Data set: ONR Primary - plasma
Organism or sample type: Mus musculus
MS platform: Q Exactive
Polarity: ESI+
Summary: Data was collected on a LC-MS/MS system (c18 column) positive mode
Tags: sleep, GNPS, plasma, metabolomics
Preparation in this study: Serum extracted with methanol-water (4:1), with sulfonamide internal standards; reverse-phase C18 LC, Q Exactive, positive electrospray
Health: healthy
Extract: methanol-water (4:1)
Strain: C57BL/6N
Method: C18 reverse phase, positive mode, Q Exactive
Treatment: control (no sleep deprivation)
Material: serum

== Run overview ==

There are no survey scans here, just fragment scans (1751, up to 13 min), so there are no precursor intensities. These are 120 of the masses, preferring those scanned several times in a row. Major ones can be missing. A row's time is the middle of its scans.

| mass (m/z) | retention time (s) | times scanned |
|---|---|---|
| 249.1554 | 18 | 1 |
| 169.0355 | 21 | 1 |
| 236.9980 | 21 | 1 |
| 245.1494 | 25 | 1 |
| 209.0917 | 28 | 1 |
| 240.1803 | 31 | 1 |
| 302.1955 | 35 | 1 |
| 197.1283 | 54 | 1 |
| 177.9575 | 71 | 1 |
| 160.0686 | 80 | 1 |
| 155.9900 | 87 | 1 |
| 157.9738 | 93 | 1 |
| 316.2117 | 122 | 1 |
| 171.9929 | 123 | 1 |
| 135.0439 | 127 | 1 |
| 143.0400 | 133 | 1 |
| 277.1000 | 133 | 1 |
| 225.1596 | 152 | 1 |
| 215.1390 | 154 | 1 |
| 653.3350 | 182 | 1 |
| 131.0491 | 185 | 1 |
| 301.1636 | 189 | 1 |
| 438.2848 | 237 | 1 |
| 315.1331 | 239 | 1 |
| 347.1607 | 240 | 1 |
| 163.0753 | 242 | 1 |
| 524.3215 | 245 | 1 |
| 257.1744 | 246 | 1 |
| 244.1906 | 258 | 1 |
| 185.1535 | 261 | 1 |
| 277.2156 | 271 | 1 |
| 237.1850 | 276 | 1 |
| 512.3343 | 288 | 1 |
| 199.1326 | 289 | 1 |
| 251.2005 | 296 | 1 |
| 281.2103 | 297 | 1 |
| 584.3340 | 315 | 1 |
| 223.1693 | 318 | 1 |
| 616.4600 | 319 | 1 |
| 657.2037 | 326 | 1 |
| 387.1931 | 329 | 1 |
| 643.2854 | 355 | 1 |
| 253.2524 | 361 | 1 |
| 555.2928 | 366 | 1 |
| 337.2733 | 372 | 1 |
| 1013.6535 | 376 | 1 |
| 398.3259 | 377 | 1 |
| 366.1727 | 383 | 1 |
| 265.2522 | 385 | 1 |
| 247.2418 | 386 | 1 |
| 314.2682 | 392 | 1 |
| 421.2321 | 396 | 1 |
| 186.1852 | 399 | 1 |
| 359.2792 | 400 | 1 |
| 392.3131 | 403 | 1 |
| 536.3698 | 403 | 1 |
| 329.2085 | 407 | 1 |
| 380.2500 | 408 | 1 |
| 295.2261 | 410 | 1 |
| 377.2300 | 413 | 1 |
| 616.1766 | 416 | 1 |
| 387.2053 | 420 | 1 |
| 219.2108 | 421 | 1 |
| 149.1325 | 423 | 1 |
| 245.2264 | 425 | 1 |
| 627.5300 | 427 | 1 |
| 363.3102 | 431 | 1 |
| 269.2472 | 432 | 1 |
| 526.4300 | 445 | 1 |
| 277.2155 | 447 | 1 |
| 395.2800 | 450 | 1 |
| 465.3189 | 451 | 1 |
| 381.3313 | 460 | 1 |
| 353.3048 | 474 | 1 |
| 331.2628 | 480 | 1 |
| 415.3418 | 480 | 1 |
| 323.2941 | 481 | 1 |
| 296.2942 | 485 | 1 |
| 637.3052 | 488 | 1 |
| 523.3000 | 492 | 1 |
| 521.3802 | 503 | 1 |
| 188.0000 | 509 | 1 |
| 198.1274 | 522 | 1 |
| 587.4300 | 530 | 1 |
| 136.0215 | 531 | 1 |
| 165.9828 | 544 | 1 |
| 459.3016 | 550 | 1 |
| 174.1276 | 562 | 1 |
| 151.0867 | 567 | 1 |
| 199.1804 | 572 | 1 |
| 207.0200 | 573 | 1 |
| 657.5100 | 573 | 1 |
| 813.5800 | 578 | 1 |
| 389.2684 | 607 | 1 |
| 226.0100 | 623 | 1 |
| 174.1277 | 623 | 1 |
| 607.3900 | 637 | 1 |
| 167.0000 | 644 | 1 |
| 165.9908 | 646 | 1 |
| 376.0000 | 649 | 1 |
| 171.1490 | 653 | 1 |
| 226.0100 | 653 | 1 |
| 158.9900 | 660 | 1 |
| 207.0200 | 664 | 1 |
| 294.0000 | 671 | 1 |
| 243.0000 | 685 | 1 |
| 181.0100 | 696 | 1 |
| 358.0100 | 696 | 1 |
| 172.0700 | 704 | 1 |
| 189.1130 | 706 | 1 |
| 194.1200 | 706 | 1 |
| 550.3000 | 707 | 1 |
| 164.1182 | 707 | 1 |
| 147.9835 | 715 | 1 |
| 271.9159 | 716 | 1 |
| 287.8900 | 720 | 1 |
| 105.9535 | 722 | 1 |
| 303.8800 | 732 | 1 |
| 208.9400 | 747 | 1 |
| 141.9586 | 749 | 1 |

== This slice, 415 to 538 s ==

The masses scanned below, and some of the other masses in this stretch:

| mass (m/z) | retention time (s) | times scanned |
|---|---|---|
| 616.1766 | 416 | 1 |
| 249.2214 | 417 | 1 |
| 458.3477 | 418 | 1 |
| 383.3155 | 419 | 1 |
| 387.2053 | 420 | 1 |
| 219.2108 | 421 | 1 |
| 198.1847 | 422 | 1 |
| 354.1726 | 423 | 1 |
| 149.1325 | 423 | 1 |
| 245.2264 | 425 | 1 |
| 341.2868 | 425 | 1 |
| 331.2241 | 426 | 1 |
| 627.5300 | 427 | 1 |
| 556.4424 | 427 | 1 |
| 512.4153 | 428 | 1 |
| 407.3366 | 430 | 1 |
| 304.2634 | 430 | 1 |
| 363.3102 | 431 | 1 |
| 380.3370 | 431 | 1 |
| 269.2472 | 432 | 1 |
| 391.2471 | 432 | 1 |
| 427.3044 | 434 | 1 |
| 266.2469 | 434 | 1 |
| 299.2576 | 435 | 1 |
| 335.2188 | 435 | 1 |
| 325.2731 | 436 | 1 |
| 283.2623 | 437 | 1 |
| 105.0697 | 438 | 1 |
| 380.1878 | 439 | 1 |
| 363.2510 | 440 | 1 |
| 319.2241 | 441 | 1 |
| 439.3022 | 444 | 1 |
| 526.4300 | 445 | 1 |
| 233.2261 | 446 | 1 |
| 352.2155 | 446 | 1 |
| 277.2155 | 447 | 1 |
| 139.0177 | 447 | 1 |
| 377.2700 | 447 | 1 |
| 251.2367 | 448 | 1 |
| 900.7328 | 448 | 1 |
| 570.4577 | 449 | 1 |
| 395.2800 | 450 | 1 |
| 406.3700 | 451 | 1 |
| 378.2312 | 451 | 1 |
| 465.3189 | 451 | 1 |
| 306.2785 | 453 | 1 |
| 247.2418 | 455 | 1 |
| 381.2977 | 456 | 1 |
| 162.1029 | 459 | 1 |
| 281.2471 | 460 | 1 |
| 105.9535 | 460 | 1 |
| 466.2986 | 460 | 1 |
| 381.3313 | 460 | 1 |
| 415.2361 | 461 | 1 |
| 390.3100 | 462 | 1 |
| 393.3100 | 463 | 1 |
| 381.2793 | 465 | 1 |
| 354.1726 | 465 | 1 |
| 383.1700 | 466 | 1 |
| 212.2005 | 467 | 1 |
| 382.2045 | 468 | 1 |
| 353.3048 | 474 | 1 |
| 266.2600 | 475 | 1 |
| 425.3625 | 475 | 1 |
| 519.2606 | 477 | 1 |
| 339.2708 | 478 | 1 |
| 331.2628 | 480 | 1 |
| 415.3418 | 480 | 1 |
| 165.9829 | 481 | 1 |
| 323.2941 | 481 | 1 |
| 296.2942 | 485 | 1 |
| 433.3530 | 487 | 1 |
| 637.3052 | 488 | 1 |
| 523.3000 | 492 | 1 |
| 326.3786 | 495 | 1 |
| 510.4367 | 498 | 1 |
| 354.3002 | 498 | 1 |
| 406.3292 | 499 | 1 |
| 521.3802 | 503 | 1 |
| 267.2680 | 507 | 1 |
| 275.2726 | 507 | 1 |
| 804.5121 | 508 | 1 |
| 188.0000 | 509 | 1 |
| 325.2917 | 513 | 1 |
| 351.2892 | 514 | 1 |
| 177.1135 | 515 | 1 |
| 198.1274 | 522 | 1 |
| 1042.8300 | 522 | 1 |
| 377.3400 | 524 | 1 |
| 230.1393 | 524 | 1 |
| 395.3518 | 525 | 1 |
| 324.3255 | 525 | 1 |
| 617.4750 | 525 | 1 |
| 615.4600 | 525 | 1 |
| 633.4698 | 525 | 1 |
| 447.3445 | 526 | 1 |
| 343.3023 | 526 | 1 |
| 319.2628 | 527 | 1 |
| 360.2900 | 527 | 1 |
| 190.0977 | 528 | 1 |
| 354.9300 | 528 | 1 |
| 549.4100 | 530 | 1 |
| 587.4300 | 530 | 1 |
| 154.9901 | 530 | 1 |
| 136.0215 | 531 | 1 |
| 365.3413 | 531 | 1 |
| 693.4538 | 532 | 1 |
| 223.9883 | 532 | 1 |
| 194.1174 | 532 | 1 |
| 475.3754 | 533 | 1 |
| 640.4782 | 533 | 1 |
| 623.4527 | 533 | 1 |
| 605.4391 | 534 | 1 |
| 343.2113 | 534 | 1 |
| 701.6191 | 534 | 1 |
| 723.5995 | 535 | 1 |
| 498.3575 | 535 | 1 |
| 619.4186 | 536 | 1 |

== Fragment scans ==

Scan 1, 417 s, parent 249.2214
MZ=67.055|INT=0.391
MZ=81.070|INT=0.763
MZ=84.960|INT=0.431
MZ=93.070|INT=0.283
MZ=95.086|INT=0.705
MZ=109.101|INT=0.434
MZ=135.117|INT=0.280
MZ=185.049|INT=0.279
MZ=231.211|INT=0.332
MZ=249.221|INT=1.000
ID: Ion formula C17H29O+; adduct and structure open. Confidence 1.00.
Annotated peaks: 249.221 = C17H29O+ (precursor); 231.211 = C17H27+ (H2O lost); 135.117 = C10H15+ (C7H14O lost); 109.101 = C8H13+ (C9H16O lost); 95.086 = C7H11+ (C10H18O lost); 93.070 = C7H9+ (C10H20O lost); 81.070 = C6H9+ (C11H20O lost); 67.055 = C5H7+ (C12H22O lost)

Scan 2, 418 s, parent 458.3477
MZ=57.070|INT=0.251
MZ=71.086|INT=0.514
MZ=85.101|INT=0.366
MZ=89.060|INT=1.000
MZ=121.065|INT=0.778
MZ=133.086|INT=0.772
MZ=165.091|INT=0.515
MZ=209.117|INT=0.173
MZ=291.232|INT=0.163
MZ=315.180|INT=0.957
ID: Ion formula C25H48NO6+; adduct and structure open. Confidence 1.00.
Annotated peaks: 315.180 = C16H27O6+ (C9H21N lost); 209.117 = C12H17O3+; 165.091 = C10H13O2+; 121.065 = C8H9O+; 85.101 = C6H13+; 71.086 = C5H11+; 57.070 = C4H9+

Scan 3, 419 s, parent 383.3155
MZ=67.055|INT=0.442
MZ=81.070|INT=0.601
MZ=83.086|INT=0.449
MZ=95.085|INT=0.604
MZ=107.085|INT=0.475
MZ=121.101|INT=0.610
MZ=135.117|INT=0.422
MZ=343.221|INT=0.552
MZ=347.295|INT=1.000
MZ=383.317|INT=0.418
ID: Ion formula C23H43O4+; adduct and structure open. Confidence 0.99.
Annotated peaks: 383.317 = C23H43O4+ (precursor); 347.295 = C23H39O2+ (2 H2O lost); 135.117 = C10H15+; 121.101 = C9H13+; 107.085 = C8H11+; 95.085 = C7H11+; 83.086 = C6H11+; 81.070 = C6H9+; 67.055 = C5H7+
Possible structures for C23H44O5 [M+H-H2O]+ (probability): 12-hydroxytricosanedioic acid, O=C(O)CCCCCCCCCCC(O)CCCCCCCCCCC(=O)O: 0.04; none of these: 0.96

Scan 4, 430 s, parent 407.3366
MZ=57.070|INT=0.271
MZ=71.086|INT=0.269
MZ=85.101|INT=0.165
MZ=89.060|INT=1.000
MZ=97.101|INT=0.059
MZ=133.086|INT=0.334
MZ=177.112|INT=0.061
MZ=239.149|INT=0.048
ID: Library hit: Laureth-5; C22H46O6; [M+H]+; OCCOCCOCCOCCOCCOCCCCCCCCCCCC. Branching and double-bond position are not determined by this spectrum.
Annotated peaks: 239.149 = C10H23O6+ (C12H24 lost); 97.101 = C7H13+; 85.101 = C6H13+; 71.086 = C5H11+; 57.070 = C4H9+

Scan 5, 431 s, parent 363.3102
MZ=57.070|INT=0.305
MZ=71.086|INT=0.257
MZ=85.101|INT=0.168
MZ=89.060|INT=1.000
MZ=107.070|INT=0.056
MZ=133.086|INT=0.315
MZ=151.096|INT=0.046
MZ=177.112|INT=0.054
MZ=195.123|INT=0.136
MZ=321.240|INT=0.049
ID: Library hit: 3,6,9,12-Tetraoxatetracosan-1-ol; C20H42O5; [M+H]+; C(COCCOCCO)OCCOCCCCCCCCCCCC. The spectrum does not place double bonds or branches.
Annotated peaks: 195.123 = C8H19O5+ (C12H24 lost); 151.096 = C6H15O4+; 107.070 = C4H11O3+; 85.101 = C6H13+; 71.086 = C5H11+; 57.070 = C4H9+

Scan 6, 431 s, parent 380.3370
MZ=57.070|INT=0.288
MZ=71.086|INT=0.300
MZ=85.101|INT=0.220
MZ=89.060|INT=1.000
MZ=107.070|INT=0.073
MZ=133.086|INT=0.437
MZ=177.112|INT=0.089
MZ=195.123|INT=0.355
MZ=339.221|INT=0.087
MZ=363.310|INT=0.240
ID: Elutes with scan 5, and together they fit one molecule, C20H42O5, as [M+H]+ there and [M+NH4]+ here. 3,6,9,12-Tetraoxatetracosan-1-ol, CCCCCCCCCCCCOCCOCCOCCOCCO or a close isomer (C20H42O5, [M+NH4]+). Confidence 0.97.
Annotated peaks: 363.310 = C20H43O5+ (NH3 lost); 195.123 = C8H19O5+ (C12H27N lost); 107.070 = C4H11O3+; 85.101 = C6H13+; 71.086 = C5H11+; 57.070 = C4H9+
Possible structures for C20H42O5 [M+NH4]+ (probability): 3,6,9,12-Tetraoxatetracosan-1-ol, CCCCCCCCCCCCOCCOCCOCCOCCO: 0.49; 2-[2-[2-[2-(5-methylundecoxy)ethoxy]ethoxy]ethoxy]ethanol, CCCCCCC(C)CCCCOCCOCCOCCOCCO: 0.05; none of these: 0.46

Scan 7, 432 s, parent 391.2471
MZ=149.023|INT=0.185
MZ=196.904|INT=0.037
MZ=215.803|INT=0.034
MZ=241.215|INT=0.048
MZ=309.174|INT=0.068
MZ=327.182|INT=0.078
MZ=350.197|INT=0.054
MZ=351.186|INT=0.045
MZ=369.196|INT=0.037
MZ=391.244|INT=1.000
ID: Formula: undetermined. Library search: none.

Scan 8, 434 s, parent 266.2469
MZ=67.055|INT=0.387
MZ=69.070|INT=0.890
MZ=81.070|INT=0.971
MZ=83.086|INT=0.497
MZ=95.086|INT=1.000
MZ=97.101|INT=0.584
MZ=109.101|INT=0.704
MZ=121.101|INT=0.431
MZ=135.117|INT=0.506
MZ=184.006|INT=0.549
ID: A weak lead: FA 17:1;O amide, C17H33NO2, [M+H-H2O]+. Confidence 0.53.
Annotated peaks: 135.117 = C10H15+ (C7H17NO lost); 121.101 = C9H13+ (C8H19NO lost); 109.101 = C8H13+ (C9H19NO lost); 97.101 = C7H13+ (C10H19NO lost); 95.086 = C7H11+ (C10H21NO lost); 83.086 = C6H11+ (C11H21NO lost); 81.070 = C6H9+ (C11H23NO lost); 69.070 = C5H9+ (C12H23NO lost); 67.055 = C5H7+ (C12H25NO lost)

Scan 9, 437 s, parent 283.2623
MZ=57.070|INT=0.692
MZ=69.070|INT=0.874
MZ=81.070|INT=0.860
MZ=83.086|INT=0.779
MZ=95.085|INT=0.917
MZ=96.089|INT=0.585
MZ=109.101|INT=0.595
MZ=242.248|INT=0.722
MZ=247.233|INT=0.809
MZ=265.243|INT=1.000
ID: Ion formula C18H35O2+; adduct and structure open. This scan alone may not settle the call. Confidence 0.92.
Annotated peaks: 109.101 = C8H13+ (C10H22O2 lost); 95.085 = C7H11+ (C11H24O2 lost); 83.086 = C6H11+; 81.070 = C6H9+; 69.070 = C5H9+; 57.070 = C4H9+

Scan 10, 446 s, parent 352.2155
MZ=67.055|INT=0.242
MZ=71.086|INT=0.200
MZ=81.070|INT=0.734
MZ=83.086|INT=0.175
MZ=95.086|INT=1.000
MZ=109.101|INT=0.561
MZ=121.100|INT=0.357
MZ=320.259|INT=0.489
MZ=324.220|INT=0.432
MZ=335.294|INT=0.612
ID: Precursor loses CO to 324.220. Small ions: 109.101 C8H13+, 95.086 C7H11+, 83.086 C6H11+, 81.070 C6H9+, 71.086 C5H11+, 67.055 C5H7+. Formula: undetermined. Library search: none.

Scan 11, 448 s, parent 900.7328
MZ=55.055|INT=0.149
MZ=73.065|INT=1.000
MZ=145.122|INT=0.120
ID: Small ions: 145.122 C8H17O2+, 73.065 C4H9O+, 55.055 C4H7+. Formula: undetermined. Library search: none.

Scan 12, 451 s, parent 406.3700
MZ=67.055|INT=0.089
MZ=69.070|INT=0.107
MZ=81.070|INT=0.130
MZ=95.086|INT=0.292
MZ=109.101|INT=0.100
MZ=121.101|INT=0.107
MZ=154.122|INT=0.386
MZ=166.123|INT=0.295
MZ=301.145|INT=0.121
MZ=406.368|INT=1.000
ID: Small ions: 166.123 C10H16NO+, 154.122 C9H16NO+, 121.101 C9H13+, 109.101 C8H13+, 95.086 C7H11+, 81.070 C6H9+, 69.070 C5H9+, 67.055 C5H7+. Formula: undetermined. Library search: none.

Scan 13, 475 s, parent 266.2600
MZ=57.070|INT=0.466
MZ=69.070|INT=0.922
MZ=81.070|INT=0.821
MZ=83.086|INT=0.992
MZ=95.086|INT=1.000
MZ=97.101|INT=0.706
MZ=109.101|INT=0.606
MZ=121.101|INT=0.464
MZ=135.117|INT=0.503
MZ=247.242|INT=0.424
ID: Small ions: 135.117 C10H15+, 121.101 C9H13+, 109.101 C8H13+, 97.101 C7H13+, 95.086 C7H11+, 83.086 C6H11+, 81.070 C6H9+, 69.070 C5H9+, 57.070 C4H9+. Formula: undetermined. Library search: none.

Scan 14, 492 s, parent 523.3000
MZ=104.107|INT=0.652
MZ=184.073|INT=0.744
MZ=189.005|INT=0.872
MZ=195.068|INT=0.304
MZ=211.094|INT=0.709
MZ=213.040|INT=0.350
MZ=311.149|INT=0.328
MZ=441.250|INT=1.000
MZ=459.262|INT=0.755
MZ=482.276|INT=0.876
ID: Small ions: 104.107 C5H14NO+. Possible markers: 104.107 (choline). Formula: undetermined. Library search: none.

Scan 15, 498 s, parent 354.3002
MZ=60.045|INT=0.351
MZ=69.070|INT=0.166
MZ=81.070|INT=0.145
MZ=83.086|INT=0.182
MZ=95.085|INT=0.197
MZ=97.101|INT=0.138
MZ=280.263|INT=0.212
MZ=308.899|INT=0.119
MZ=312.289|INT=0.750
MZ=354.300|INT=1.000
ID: C21H40NO3+; most likely C21H39NO3 as [M+H]+. No structure assigned. Confidence 0.76.
Annotated peaks: 354.300 = C21H40NO3+ (precursor); 312.289 = C19H38NO2+ (C2H2O lost); 280.263 = C18H34NO+ (C3H6O2 lost); 97.101 = C7H13+; 95.085 = C7H11+; 83.086 = C6H11+; 81.070 = C6H9+; 69.070 = C5H9+; 60.045 = C2H6NO+
Possible structures (probability): methyl 10-acetamido-9-hydroxyoctadecanoate, CCCCCCCCC(NC(C)=O)C(O)CCCCCCCC(=O)OC as [M+H-H2O]+: 0.18; CCCCCCCCC1N=C(C)OC1CCCCCCCC(=O)OC as [M+H]+: 0.08; methyl 8-[(2S,3R)-1-acetyl-3-octylaziridin-2-yl]octanoate, CCCCCCCCC1C(CCCCCCCC(=O)OC)N1C(C)=O as [M+H]+: 0.07; CCCCCCCCC1OC(C)=NC1CCCCCCCC(=O)OC as [M+H]+: 0.06; none of these: 0.61

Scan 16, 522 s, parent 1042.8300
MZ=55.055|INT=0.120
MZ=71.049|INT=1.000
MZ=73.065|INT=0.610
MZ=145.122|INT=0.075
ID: Small ions: 145.122 C8H17O2+, 73.065 C4H9O+, 71.049 C4H7O+, 55.055 C4H7+. Formula: undetermined. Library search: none.

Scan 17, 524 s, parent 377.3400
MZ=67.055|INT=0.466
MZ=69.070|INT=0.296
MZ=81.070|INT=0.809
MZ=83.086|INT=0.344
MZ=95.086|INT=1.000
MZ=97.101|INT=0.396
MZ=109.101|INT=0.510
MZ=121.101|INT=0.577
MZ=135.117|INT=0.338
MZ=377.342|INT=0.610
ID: Ion formula C25H45O2+; adduct and structure open. Confidence 1.00.
Annotated peaks: 377.342 = C25H45O2+ (precursor); 135.117 = C10H15+; 121.101 = C9H13+; 109.101 = C8H13+; 97.101 = C7H13+; 95.086 = C7H11+; 83.086 = C6H11+; 81.070 = C6H9+; 69.070 = C5H9+; 67.055 = C5H7+

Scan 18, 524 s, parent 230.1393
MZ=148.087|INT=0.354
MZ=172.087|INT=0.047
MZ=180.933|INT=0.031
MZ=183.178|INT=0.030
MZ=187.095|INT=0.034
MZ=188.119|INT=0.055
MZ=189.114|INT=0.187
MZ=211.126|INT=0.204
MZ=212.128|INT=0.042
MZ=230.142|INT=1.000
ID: Small ions: 172.087 C10H10N3+, 148.087 C8H10N3+. Formula: undetermined. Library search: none.

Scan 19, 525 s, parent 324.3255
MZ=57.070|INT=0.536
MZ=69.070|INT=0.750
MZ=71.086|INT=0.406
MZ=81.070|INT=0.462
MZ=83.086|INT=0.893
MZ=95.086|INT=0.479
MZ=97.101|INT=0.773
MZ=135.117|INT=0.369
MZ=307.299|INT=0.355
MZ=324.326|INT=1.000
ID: Likely the lipid FA 21:1 amide (C21H41NO, [M+H]+). Confidence 0.75.
Annotated peaks: 324.326 = C21H42NO+ (precursor); 307.299 = C21H39O+ (NH3 lost); 135.117 = C10H15+; 97.101 = C7H13+; 95.086 = C7H11+; 83.086 = C6H11+; 81.070 = C6H9+; 71.086 = C5H11+; 69.070 = C5H9+; 57.070 = C4H9+

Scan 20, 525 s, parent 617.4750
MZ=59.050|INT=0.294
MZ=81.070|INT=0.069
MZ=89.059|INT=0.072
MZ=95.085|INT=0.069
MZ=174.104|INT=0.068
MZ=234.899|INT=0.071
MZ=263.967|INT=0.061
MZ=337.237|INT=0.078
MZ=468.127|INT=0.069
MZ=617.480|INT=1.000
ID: Small ions: 95.085 C7H11+, 89.059 C4H9O2+, 81.070 C6H9+, 59.050 C3H7O+. Possible markers: 89.059 (polyethylene glycol unit). Formula: undetermined. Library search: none.

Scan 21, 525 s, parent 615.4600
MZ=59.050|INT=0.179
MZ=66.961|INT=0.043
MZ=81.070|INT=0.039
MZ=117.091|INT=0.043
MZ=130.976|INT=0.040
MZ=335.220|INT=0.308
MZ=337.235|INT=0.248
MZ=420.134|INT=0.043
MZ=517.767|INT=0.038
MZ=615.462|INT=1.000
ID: Ion formula probably C36H64NaO6+. Confidence 0.75.
Annotated peaks: 615.462 = C36H64NaO6+ (precursor); 337.235 = C18H34NaO4+; 335.220 = C18H32NaO4+; 117.091 = C6H13O2+; 81.070 = C6H9+; 59.050 = C3H7O+

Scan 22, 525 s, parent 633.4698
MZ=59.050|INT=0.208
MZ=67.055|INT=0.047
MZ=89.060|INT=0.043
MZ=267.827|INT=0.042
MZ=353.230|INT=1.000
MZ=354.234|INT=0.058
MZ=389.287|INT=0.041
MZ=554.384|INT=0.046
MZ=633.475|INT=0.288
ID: Ion formula probably C36H66NaO7+. This ion alone may not settle the call. Confidence 0.57.
Annotated peaks: 633.475 = C36H66NaO7+ (precursor); 353.230 = C18H34NaO5+; 67.055 = C5H7+; 59.050 = C3H7O+

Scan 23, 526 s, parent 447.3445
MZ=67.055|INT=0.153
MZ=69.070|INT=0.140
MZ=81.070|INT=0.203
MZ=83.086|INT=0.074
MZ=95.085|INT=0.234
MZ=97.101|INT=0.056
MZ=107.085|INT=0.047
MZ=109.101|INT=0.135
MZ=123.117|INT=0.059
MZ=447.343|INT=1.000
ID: Ion formula probably C26H48NaO4+. Confidence 0.54.
Annotated peaks: 447.343 = C26H48NaO4+ (precursor); 123.117 = C9H15+; 109.101 = C8H13+; 107.085 = C8H11+; 97.101 = C7H13+; 95.085 = C7H11+; 83.086 = C6H11+; 81.070 = C6H9+; 69.070 = C5H9+; 67.055 = C5H7+

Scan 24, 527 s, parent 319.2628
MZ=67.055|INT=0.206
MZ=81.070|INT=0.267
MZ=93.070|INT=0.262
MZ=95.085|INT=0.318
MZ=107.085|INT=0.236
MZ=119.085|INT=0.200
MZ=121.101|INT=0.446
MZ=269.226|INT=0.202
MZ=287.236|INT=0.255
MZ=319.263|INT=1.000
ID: A weak lead: FA 20:3;O methyl ester, C21H36O3, [M+H-H2O]+. Confidence 0.74.
Annotated peaks: 319.263 = C21H35O2+ (precursor); 287.236 = C20H31O+ (CH4O lost); 269.226 = C20H29+; 121.101 = C9H13+ (C12H22O2 lost); 119.085 = C9H11+; 107.085 = C8H11+; 95.085 = C7H11+; 93.070 = C7H9+; 81.070 = C6H9+; 67.055 = C5H7+

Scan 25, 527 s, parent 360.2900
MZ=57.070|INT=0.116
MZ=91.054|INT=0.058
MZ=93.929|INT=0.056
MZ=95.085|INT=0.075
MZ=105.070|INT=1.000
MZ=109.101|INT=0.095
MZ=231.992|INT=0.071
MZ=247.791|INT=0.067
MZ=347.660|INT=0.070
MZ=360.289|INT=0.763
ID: Ion formula probably C23H38NO2+. This ion alone may not settle the call. Confidence 0.83.
Annotated peaks: 360.289 = C23H38NO2+ (precursor); 109.101 = C8H13+; 105.070 = C8H9+; 95.085 = C7H11+; 91.054 = C7H7+; 57.070 = C4H9+

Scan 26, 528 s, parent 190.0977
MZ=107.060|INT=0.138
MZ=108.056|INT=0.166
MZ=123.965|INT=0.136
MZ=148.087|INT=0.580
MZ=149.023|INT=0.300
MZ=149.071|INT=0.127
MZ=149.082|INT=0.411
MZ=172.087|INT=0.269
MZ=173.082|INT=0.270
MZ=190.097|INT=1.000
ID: C10H12N3O+; most likely C10H11N3O as [M+H]+. No structure assigned. Confidence 0.75.
Annotated peaks: 190.097 = C10H12N3O+ (precursor); 172.087 = C10H10N3+ (H2O lost); 149.071 = C8H9N2O+ (C2H3N lost); 148.087 = C8H10N3+ (C2H2O lost); 108.056 = C5H6N3+ (C5H6O lost); 107.060 = C6H7N2+ (C4H5NO lost)
Possible structures for C10H11N3O [M+H]+ (probability): Cc1cc(C)n2c(=O)cc(C)nc2n1 (in silico): 0.10; none of these: 0.90

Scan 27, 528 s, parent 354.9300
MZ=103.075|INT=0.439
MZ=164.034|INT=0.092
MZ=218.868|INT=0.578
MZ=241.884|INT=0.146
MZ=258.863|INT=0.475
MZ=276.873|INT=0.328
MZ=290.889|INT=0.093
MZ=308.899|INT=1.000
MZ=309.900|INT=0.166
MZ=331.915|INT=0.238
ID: Likely inorganic or metal-containing ion. Confidence 0.80.

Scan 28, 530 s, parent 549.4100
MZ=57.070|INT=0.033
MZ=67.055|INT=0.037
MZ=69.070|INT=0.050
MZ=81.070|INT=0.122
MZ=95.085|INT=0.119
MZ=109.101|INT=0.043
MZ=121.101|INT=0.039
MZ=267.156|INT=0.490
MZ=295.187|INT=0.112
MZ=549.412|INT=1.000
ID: Ion formula probably C31H58NaO6+. Confidence 0.59.
Annotated peaks: 549.412 = C31H58NaO6+ (precursor); 295.187 = C15H28NaO4+; 267.156 = C13H24NaO4+; 121.101 = C9H13+; 109.101 = C8H13+; 95.085 = C7H11+; 81.070 = C6H9+; 69.070 = C5H9+; 67.055 = C5H7+; 57.070 = C4H9+

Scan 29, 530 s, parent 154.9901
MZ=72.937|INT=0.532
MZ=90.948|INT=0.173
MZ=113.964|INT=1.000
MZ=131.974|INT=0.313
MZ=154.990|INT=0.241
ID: Likely inorganic or metal-containing ion. Confidence 0.80.

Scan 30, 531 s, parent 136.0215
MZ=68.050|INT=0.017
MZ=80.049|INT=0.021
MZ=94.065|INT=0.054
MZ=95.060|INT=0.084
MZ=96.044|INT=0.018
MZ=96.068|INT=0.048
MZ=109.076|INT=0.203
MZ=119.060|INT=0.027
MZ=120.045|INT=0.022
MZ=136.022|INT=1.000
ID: Ion formula probably C7H6NS+. This spectrum alone may not be enough to confirm it.

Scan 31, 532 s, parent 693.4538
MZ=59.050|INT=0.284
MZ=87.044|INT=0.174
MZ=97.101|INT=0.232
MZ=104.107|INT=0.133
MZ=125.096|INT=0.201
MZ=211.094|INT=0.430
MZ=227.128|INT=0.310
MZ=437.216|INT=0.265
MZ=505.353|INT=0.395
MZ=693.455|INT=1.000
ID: Ion formula probably C37H66NaO10+.
Annotated peaks: 693.455 = C37H66NaO10+ (precursor); 505.353 = C30H49O6+; 437.216 = C21H34NaO8+; 227.128 = C12H19O4+; 211.094 = C9H16NaO4+; 125.096 = C8H13O+; 97.101 = C7H13+; 87.044 = C4H7O2+; 59.050 = C3H7O+

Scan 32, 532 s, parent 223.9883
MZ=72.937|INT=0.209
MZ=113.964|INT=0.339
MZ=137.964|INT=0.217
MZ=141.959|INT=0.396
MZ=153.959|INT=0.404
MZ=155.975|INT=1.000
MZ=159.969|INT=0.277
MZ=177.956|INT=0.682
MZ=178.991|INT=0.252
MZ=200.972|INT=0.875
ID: Likely inorganic or metal-containing ion. Confidence 0.80.

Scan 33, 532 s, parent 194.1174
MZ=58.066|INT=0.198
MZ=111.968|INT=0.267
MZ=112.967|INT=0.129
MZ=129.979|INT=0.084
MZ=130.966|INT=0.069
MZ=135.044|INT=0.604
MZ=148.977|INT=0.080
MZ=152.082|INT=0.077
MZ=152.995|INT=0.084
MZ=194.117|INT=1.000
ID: Tentatively (4-carboxyphenyl)methyl-trimethylazanium, C[N+](C)(C)Cc1ccc(C(=O)O)cc1 (C11H16NO2, [M]+). Confidence 0.50.
Annotated peaks: 194.117 = C11H16NO2+ (precursor); 135.044 = C8H7O2+ (C3H9N lost); 58.066 = C3H8N+ (C8H8O2 lost)
Possible structures for C11H16NO2 [M]+ (probability): (4-carboxyphenyl)methyl-trimethylazanium, C[N+](C)(C)Cc1ccc(C(=O)O)cc1: 0.50; none of these: 0.50

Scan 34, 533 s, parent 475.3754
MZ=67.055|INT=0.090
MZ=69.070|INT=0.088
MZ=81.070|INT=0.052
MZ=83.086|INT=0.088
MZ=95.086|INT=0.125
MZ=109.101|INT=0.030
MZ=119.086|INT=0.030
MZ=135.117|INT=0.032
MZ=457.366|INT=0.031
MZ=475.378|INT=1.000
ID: Precursor loses H2O to 457.366. Small ions: 135.117 C10H15+, 119.086 C9H11+, 109.101 C8H13+, 95.086 C7H11+, 83.086 C6H11+, 81.070 C6H9+, 69.070 C5H9+, 67.055 C5H7+. Tentative formulas, best first: C28H52NaO4+ 0.18. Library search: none.

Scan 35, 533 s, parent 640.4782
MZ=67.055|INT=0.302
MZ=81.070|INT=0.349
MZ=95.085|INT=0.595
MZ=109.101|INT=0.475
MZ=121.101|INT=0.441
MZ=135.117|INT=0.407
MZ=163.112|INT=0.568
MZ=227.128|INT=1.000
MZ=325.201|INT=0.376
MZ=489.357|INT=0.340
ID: Ion formula probably C36H66NO8+. Confidence 0.69.
Annotated peaks: 325.201 = C18H29O5+; 227.128 = C12H19O4+; 163.112 = C11H15O+; 135.117 = C10H15+; 121.101 = C9H13+; 109.101 = C8H13+; 95.085 = C7H11+; 81.070 = C6H9+; 67.055 = C5H7+

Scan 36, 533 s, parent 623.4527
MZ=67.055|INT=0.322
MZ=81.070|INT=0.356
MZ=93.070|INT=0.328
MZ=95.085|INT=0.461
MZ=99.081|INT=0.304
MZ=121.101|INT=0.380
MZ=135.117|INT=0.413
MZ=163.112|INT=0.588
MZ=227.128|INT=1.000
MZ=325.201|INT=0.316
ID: Ion formula probably C36H63O8+. Confidence 0.65.
Annotated peaks: 325.201 = C18H29O5+; 227.128 = C12H19O4+; 163.112 = C11H15O+; 135.117 = C10H15+; 121.101 = C9H13+; 99.081 = C6H11O+; 95.085 = C7H11+; 93.070 = C7H9+; 81.070 = C6H9+; 67.055 = C5H7+

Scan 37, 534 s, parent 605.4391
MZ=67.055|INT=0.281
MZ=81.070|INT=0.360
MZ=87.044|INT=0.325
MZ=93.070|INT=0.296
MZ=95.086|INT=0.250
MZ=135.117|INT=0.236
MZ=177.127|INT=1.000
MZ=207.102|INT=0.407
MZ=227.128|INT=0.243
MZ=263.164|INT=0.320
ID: Small ions: 135.117 C10H15+, 95.086 C7H11+, 93.070 C7H9+, 87.044 C4H7O2+, 81.070 C6H9+, 67.055 C5H7+. Formula: undetermined. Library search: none.

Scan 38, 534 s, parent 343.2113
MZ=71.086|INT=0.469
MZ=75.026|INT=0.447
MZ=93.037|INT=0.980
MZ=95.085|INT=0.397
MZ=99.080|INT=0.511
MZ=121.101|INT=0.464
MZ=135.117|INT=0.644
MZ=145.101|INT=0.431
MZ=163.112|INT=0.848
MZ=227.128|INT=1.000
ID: Ion formula probably C18H31O6+. Confidence 0.69.
Annotated peaks: 227.128 = C12H19O4+ (C6H12O2 lost); 163.112 = C11H15O+ (C7H16O5 lost); 145.101 = C11H13+; 135.117 = C10H15+; 121.101 = C9H13+; 99.080 = C6H11O+; 95.085 = C7H11+; 71.086 = C5H11+

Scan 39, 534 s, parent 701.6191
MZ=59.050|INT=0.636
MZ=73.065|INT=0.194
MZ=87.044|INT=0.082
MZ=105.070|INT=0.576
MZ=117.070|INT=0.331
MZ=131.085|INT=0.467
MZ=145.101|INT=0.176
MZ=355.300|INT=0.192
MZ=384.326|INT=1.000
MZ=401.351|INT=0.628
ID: Ion formula probably C44H81N2O4+. Confidence 0.64.
Annotated peaks: 401.351 = C26H45N2O+; 384.326 = C26H42NO+; 355.300 = C25H39O+; 145.101 = C11H13+; 131.085 = C10H11+; 117.070 = C9H9+; 105.070 = C8H9+; 87.044 = C4H7O2+; 73.065 = C4H9O+; 59.050 = C3H7O+
Possible structures for C44H80N2O4 [M+H]+ (probability): CCCCCCC(O)CCCCCCCCCCC(=O)NCc1cccc(CNC(=O)CCCCCCCCCCC(O)CCCCCC)c1: 0.32; CCCCCCC(O)CCCCCCCCCCC(=O)NCc1ccc(CNC(=O)CCCCCCCCCCC(O)CCCCCC)cc1: 0.08; CCC(O)CCCCCCCCCCCCCCC(=O)NCc1cccc(CNC(=O)CCCCCCCCCCCCCCC(O)CC)c1: 0.03; CCCC(O)CCCCCCCCCCCCCC(=O)NCc1cccc(CNC(=O)CCCCCCCCCCCCCC(O)CCC)c1: 0.03; none of these: 0.54

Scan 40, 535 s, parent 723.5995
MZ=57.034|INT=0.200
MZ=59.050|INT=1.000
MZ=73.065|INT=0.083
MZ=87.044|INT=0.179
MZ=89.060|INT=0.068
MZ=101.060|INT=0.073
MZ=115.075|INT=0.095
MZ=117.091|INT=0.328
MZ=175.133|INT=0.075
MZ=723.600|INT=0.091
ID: Small ions: 117.091 C6H13O2+, 115.075 C6H11O2+, 101.060 C5H9O2+, 89.060 C4H9O2+, 87.044 C4H7O2+, 73.065 C4H9O+, 59.050 C3H7O+, 57.034 C3H5O+. Tentative formulas, best first: C40H83O10+ 0.12; C39H84N2O7P+ 0.10. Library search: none.

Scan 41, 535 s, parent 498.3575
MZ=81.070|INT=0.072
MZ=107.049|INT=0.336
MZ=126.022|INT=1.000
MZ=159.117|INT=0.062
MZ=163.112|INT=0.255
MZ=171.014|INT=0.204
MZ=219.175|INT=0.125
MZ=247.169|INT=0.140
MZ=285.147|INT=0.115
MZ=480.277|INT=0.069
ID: Ion formula C31H48NO4+; adduct and structure open. This scan alone may not settle the call. Much of the strong signal is not assigned to this ion.

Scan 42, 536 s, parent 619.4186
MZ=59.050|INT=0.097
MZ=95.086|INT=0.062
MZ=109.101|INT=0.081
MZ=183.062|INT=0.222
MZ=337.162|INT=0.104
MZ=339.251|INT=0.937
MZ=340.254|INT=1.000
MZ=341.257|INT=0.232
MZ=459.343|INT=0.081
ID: Ion formula probably C34H60NaO8+. This ion alone may not settle the call. Confidence 0.84.
Annotated peaks: 459.343 = C27H48NaO4+ (C7H12O4 lost); 339.251 = C18H36NaO4+; 337.162 = C16H26NaO6+; 183.062 = C7H12NaO4+; 109.101 = C8H13+; 95.086 = C7H11+; 59.050 = C3H7O+

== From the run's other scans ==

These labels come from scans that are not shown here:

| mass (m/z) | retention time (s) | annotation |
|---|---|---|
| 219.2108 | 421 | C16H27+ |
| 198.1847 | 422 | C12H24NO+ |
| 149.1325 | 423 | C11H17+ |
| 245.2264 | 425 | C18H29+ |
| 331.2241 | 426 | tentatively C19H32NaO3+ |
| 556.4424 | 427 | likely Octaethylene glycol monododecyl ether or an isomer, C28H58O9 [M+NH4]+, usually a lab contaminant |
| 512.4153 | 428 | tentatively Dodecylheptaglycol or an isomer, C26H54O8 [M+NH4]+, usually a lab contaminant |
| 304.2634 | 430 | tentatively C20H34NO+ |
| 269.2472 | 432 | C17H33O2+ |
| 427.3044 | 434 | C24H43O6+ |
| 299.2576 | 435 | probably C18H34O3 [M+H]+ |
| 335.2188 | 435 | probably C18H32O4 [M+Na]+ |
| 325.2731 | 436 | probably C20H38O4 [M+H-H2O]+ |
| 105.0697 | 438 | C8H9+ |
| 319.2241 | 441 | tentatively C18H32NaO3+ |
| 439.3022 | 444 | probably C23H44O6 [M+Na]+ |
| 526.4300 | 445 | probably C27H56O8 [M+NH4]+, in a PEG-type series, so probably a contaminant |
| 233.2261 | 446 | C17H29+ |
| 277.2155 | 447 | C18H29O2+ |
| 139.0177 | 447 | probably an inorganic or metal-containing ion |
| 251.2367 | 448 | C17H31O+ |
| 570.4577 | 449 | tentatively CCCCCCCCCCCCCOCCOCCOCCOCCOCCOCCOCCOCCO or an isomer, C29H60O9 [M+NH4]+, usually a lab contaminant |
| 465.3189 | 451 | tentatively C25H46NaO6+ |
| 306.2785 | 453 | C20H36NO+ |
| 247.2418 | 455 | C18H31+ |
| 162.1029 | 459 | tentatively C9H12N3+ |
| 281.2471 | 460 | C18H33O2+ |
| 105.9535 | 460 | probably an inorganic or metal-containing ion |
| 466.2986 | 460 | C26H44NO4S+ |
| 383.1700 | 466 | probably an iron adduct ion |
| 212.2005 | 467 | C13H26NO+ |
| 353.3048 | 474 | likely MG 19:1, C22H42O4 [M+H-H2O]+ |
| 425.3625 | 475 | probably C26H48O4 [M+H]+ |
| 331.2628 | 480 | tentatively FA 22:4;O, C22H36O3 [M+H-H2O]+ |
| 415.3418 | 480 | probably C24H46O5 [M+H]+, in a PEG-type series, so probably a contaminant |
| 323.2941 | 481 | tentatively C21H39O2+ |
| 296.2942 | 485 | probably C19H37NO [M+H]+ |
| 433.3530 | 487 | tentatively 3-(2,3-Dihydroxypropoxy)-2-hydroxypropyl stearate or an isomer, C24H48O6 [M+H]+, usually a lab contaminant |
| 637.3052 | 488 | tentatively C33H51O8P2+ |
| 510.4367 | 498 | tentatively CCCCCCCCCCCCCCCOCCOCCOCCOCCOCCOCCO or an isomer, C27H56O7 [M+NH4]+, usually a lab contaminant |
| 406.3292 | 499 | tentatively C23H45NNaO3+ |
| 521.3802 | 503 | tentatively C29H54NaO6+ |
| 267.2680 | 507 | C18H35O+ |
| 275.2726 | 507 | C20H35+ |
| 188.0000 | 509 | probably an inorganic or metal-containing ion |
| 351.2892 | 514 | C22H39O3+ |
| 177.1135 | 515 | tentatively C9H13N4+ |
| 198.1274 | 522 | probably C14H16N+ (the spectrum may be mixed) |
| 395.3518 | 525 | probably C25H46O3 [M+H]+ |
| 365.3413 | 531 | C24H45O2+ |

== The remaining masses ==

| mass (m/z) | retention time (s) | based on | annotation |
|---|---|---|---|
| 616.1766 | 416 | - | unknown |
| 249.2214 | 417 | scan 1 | C17H29O+ |
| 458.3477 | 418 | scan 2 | C25H48NO6+, in a PEG-type series, so probably a contaminant |
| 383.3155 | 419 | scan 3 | C23H43O4+ |
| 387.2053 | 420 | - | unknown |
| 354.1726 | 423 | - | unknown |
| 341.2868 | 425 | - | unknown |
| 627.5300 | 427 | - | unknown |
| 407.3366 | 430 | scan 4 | putatively Laureth-5 or an isomer, C22H46O6 [M+H]+, usually a lab contaminant |
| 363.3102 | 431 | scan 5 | putatively 3,6,9,12-Tetraoxatetracosan-1-ol or an isomer, C20H42O5 [M+H]+, usually a lab contaminant |
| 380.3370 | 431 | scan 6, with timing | probably [M+NH4]+ of the molecule that gives 363.3102 (putatively 3,6,9,12-Tetraoxatetracosan-1-ol or an isomer), usually a lab contaminant |
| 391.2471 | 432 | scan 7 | unknown |
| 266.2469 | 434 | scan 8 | tentatively FA 17:1;O amide, C17H33NO2 [M+H-H2O]+ |
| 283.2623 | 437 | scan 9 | probably C18H35O2+, in a PEG-type series, so probably a contaminant |
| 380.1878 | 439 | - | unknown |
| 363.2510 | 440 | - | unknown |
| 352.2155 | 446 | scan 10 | unknown |
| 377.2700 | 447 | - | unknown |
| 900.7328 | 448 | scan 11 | unknown |
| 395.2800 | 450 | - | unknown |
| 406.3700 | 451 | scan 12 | unknown |
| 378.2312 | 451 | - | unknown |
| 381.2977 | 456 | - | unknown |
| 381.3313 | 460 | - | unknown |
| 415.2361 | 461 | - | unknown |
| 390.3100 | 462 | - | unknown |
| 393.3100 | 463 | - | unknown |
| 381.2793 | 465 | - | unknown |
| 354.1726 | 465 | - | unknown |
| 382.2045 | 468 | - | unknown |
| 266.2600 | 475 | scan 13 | unknown |
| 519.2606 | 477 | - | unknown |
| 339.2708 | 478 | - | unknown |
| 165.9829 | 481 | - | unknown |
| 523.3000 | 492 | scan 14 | unknown |
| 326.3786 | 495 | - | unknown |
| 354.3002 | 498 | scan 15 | probably C21H39NO3 [M+H]+ |
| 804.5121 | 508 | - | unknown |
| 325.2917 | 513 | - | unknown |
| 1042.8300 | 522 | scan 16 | unknown |
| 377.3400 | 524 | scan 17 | C25H45O2+ |
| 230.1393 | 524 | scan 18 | unknown |
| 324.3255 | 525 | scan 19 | likely FA 21:1 amide, C21H41NO [M+H]+ |
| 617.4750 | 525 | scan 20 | unknown |
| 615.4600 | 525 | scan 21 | tentatively C36H64NaO6+ |
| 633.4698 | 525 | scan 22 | tentatively C36H66NaO7+ |
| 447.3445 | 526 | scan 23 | tentatively C26H48NaO4+ |
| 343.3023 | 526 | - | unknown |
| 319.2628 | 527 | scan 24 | tentatively FA 20:3;O methyl ester, C21H36O3 [M+H-H2O]+ |
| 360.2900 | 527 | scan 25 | tentatively C23H38NO2+ |
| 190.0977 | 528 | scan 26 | probably C10H11N3O [M+H]+ |
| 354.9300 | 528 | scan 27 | probably an inorganic or metal-containing ion |
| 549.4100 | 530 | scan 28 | tentatively C31H58NaO6+ |
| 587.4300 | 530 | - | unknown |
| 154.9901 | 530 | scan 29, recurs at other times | probably an inorganic or metal-containing ion (perhaps background, or a peak's tail) |
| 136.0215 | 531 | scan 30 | tentatively C7H6NS+ |
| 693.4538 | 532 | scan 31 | tentatively C37H66NaO10+ |
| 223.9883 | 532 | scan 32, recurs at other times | probably an inorganic or metal-containing ion (perhaps background, or a peak's tail) |
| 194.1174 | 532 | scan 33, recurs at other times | tentatively (4-carboxyphenyl)methyl-trimethylazanium, C11H16NO2 [M]+, usually a lab contaminant (perhaps background, or a peak's tail) |
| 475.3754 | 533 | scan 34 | unknown |
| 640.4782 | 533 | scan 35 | tentatively C36H66NO8+ |
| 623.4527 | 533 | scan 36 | tentatively C36H63O8+ |
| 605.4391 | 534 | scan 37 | unknown |
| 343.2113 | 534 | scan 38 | tentatively C18H31O6+ |
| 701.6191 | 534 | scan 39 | tentatively C44H81N2O4+ |
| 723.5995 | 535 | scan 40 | unknown |
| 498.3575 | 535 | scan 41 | probably C31H48NO4+ (the spectrum may be mixed) |
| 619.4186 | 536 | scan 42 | tentatively C34H60NaO8+ |

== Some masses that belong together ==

- At 431 s, 2 masses probably come from one molecule, putatively 3,6,9,12-Tetraoxatetracosan-1-ol or an isomer (C20H42O5), usually a lab contaminant: 363.3102 [M+H]+ and 380.3370 [M+NH4]+.